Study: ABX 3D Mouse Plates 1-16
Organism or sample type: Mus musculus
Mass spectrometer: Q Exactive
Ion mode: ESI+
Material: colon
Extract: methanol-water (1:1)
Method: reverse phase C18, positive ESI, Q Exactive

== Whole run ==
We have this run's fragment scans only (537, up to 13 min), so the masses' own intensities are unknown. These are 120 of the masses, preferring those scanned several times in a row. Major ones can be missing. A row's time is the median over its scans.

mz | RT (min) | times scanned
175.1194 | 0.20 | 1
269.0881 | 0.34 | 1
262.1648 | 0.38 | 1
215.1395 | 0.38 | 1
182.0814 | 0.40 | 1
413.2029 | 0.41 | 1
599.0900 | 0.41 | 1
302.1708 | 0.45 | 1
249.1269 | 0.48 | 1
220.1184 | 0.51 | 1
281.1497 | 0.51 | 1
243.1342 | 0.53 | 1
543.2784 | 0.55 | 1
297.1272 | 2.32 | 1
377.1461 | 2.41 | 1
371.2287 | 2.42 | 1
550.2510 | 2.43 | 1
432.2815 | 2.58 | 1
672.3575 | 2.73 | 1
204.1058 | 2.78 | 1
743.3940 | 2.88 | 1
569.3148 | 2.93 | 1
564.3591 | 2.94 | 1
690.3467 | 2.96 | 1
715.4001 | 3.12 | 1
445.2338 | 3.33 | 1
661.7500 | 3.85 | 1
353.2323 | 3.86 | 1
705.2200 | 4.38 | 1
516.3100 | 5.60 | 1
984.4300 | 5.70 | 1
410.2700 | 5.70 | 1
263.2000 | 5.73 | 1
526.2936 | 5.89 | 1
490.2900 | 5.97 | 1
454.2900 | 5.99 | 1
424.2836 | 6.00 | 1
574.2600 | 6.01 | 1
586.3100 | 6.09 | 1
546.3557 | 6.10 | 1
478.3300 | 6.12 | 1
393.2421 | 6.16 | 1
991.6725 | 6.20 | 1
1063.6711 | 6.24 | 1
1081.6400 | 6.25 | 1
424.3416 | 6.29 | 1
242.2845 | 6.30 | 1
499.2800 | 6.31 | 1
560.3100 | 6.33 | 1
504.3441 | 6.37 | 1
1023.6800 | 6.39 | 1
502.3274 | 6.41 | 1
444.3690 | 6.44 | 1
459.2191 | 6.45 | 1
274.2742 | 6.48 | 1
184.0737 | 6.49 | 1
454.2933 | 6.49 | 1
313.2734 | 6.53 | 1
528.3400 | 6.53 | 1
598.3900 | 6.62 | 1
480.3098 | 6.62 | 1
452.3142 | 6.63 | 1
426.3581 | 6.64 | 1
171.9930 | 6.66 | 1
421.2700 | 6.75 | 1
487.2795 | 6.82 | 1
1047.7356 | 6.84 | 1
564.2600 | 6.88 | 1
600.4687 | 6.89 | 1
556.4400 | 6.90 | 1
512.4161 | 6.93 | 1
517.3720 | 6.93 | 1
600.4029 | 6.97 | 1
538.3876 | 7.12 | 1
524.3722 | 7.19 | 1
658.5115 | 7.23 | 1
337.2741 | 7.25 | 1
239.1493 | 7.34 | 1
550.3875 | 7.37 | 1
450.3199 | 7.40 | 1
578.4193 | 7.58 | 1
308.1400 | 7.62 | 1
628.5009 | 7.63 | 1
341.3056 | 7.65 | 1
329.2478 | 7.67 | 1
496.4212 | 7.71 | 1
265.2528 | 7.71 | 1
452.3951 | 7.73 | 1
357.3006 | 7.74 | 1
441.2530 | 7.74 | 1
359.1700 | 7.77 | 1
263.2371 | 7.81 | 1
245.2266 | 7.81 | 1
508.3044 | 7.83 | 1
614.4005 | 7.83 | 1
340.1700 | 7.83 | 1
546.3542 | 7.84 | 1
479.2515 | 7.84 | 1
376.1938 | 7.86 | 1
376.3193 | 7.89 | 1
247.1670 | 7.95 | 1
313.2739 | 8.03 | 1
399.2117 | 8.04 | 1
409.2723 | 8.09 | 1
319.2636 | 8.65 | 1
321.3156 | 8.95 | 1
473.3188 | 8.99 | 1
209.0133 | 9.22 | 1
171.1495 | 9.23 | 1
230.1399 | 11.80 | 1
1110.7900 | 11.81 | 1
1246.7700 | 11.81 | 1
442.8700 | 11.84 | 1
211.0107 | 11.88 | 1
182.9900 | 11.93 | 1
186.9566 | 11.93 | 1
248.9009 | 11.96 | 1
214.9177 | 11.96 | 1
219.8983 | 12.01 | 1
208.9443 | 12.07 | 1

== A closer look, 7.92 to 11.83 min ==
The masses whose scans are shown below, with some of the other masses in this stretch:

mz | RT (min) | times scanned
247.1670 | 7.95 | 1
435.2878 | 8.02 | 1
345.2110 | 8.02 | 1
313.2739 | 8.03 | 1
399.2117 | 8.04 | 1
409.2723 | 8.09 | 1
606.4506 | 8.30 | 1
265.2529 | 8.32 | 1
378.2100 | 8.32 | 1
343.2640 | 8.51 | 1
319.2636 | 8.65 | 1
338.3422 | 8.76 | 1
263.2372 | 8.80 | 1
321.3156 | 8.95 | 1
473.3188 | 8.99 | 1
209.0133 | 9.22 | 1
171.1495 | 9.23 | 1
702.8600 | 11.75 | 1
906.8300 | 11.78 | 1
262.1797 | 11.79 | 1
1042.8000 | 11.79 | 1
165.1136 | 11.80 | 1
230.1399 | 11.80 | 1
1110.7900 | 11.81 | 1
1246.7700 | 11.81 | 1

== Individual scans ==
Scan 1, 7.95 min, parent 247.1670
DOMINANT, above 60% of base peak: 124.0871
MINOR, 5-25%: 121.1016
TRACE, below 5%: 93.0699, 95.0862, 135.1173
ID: The ion is C12H19N6+.
Fragment ions:
  124.0871: C6H10N3+

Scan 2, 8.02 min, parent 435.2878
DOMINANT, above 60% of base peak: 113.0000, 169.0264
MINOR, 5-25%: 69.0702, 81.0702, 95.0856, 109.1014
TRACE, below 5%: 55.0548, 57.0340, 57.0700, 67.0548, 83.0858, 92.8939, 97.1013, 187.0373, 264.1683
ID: Ion C22H44O6P+, likely [M+H]+ of C22H43O6P; structure open.
Fragment ions:
  67.0548: C5H7+
  69.0702: C5H9+
  81.0702: C6H9+
  83.0858: C6H11+
  95.0856: C7H11+
  97.1013: C7H13+
  109.1014: C8H13+
  113.0000: CH6O4P+
  169.0264: C4H10O5P+
  187.0373: C4H12O6P+
Candidates for C22H43O6P [M+H]+, with the chance of each:
  CCCCCCCCC=CCCCCCCC=COCC(O)COP(=O)(O)OC (in silico), p=0.15
  other, p=0.85

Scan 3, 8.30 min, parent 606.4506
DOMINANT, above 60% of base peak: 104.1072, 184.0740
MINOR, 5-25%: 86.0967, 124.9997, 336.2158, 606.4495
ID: Fragments are those of a lysophosphatidylcholine. Mass fits LPC 24:1, C32H64NO7P, as [M+H]+.
Fragment ions:
  86.0967: C5H12N+
  104.1072: C5H14NO+
  124.9997: C2H6O4P+
  184.0740: C5H15NO4P+
  606.4495: C32H65NO7P+ (precursor)

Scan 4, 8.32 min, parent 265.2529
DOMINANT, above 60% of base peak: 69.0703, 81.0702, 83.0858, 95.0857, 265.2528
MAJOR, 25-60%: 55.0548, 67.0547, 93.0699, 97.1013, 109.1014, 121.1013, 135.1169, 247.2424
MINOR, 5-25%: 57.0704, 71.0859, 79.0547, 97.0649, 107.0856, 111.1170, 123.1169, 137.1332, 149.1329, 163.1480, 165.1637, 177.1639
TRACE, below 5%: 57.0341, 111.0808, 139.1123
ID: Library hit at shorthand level: FA 18:1 | C18H34O2 | [M+H-H2O]+.
Fragment ions:
  55.0548: C4H7+
  57.0341: C3H5O+
  57.0704: C4H9+
  67.0547: C5H7+
  69.0703: C5H9+
  71.0859: C5H11+
  79.0547: C6H7+
  81.0702: C6H9+
  83.0858: C6H11+
  93.0699: C7H9+
  95.0857: C7H11+
  97.0649: C6H9O+
  97.1013: C7H13+
  107.0856: C8H11+
  109.1014: C8H13+
  111.0808: C7H11O+
  111.1170: C8H15+
  121.1013: C9H13+
  123.1169: C9H15+
  135.1169: C10H15+
  137.1332: C10H17+
  139.1123: C9H15O+
  149.1329: C11H17+
  163.1480: C12H19+
  165.1637: C12H21+
  177.1639: C13H21+
  247.2424: C18H31+
  265.2528: C18H33O+ (precursor)

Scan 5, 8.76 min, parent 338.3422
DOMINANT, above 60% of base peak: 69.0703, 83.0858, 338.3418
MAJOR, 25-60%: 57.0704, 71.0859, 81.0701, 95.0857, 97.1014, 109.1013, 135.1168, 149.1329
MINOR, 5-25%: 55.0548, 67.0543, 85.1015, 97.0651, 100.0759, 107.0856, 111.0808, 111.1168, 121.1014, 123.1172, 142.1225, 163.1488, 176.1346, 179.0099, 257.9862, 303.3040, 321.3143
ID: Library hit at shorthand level: FA 22:1 amide | C22H43NO | [M+H]+.
Fragment ions:
  55.0548: C4H7+
  57.0704: C4H9+
  67.0543: C5H7+
  69.0703: C5H9+
  71.0859: C5H11+
  81.0701: C6H9+
  83.0858: C6H11+
  85.1015: C6H13+
  95.0857: C7H11+
  97.0651: C6H9O+
  97.1014: C7H13+
  100.0759: C5H10NO+
  107.0856: C8H11+
  109.1013: C8H13+
  111.0808: C7H11O+
  111.1168: C8H15+
  121.1014: C9H13+
  123.1172: C9H15+
  135.1168: C10H15+
  142.1225: C8H16NO+
  149.1329: C11H17+
  163.1488: C12H19+
  303.3040: C22H39+
  338.3418: C22H44NO+ (precursor)

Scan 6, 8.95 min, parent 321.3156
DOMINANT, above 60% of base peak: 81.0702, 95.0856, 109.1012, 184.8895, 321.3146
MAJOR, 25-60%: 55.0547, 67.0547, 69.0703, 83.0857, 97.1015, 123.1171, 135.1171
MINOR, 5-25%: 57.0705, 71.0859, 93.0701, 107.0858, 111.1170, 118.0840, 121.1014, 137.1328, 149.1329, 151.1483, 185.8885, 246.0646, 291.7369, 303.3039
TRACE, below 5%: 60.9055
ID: The ion is C22H41O+.
Fragment ions:
  55.0547: C4H7+
  57.0705: C4H9+
  67.0547: C5H7+
  69.0703: C5H9+
  71.0859: C5H11+
  81.0702: C6H9+
  83.0857: C6H11+
  93.0701: C7H9+
  95.0856: C7H11+
  97.1015: C7H13+
  107.0858: C8H11+
  109.1012: C8H13+
  111.1170: C8H15+
  121.1014: C9H13+
  123.1171: C9H15+
  135.1171: C10H15+
  137.1328: C10H17+
  149.1329: C11H17+
  151.1483: C11H19+
  321.3146: C22H41O+ (precursor)

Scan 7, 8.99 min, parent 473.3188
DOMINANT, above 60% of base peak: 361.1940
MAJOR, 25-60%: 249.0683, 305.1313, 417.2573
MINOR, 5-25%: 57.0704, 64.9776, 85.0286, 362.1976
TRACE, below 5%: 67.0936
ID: Ion C29H46O3P+, likely [M+H]+ of C29H45O3P; structure open. Likely class: Benzene and substituted derivatives.
Fragment ions:
  57.0704: C4H9+
  249.0683: C13H14O3P+
  305.1313: C17H22O3P+
  361.1940: C21H30O3P+
  417.2573: C25H38O3P+
Candidates for C29H45O3P [M+H]+, with the chance of each:
  CC(C)(C)c1ccc(OP(C)(=O)Oc2ccc(C(C)(C)C)cc2C(C)(C)C)c(C(C)(C)C)c1, p=0.25
  bis(2,4-ditert-butylphenyl) methyl phosphite, COP(Oc1ccc(C(C)(C)C)cc1C(C)(C)C)Oc1ccc(C(C)(C)C)cc1C(C)(C)C, p=0.14
  Cc1cc(C(C)(C)C)c(OP(O)Oc2ccc(C(C)(C)C)cc2C(C)(C)C)c(C(C)(C)C)c1, p=0.11
  other, p=0.50

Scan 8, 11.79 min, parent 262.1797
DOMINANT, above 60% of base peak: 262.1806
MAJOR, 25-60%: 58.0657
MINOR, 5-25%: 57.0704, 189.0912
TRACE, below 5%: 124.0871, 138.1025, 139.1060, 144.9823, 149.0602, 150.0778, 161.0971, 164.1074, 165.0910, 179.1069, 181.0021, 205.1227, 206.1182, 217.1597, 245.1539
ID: The ion is C16H24NO2+.
Fragment ions:
  57.0704: C4H9+
  58.0657: C3H8N+
  165.0910: C10H13O2+
  179.1069: C11H15O2+
  189.0912: C12H13O2+
  206.1182: C12H16NO2+
  217.1597: C15H21O+
  245.1539: C16H21O2+
  262.1806: C16H24NO2+ (precursor)

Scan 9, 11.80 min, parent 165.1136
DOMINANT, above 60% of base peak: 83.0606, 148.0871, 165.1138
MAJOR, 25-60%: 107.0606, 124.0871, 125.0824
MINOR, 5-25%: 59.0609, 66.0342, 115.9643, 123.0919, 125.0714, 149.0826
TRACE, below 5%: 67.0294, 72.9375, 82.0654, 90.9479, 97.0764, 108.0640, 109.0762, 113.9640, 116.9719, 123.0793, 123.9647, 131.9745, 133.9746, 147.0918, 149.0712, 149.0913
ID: The ion is C8H13N4+.
Fragment ions:
  59.0609: C2H7N2+
  66.0342: C4H4N+
  83.0606: C4H7N2+
  107.0606: C6H7N2+
  123.0919: C7H11N2+
  124.0871: C6H10N3+
  125.0824: C5H9N4+
  148.0871: C8H10N3+
  149.0826: C7H9N4+
  165.1138: C8H13N4+ (precursor)

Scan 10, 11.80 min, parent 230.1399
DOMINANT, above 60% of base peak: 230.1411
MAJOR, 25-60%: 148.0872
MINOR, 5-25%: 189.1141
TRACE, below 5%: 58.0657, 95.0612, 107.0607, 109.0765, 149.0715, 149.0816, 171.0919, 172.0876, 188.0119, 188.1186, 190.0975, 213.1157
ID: The ion is C12H16N5+.
Fragment ions:
  58.0657: C3H8N+
  107.0607: C6H7N2+
  148.0872: C8H10N3+
  149.0816: C7H9N4+
  172.0876: C10H10N3+
  188.1186: C11H14N3+
  189.1141: C10H13N4+
  230.1411: C12H16N5+ (precursor)

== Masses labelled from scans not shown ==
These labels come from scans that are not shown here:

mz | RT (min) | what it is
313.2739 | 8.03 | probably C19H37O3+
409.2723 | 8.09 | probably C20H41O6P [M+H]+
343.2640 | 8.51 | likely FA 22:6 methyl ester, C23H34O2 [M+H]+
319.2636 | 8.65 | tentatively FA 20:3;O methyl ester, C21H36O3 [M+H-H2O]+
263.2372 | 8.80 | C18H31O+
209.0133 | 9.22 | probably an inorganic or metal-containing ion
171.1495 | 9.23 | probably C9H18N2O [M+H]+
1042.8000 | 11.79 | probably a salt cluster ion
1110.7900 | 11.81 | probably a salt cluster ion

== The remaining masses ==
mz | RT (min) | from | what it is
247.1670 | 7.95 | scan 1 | C12H19N6+
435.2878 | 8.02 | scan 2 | probably C22H43O6P [M+H]+
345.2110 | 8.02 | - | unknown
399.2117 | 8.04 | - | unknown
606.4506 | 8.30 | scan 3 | LPC 24:1, C32H64NO7P [M+H]+
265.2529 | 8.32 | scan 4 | putatively FA 18:1, C18H34O2 [M+H-H2O]+
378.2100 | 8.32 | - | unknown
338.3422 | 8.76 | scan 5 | putatively FA 22:1 amide, C22H43NO [M+H]+, usually a lab contaminant
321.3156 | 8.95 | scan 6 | C22H41O+
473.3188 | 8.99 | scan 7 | probably C29H45O3P [M+H]+
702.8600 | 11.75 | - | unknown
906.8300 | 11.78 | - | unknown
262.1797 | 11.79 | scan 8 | C16H24NO2+
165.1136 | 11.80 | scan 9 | C8H13N4+
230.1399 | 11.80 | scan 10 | C12H16N5+
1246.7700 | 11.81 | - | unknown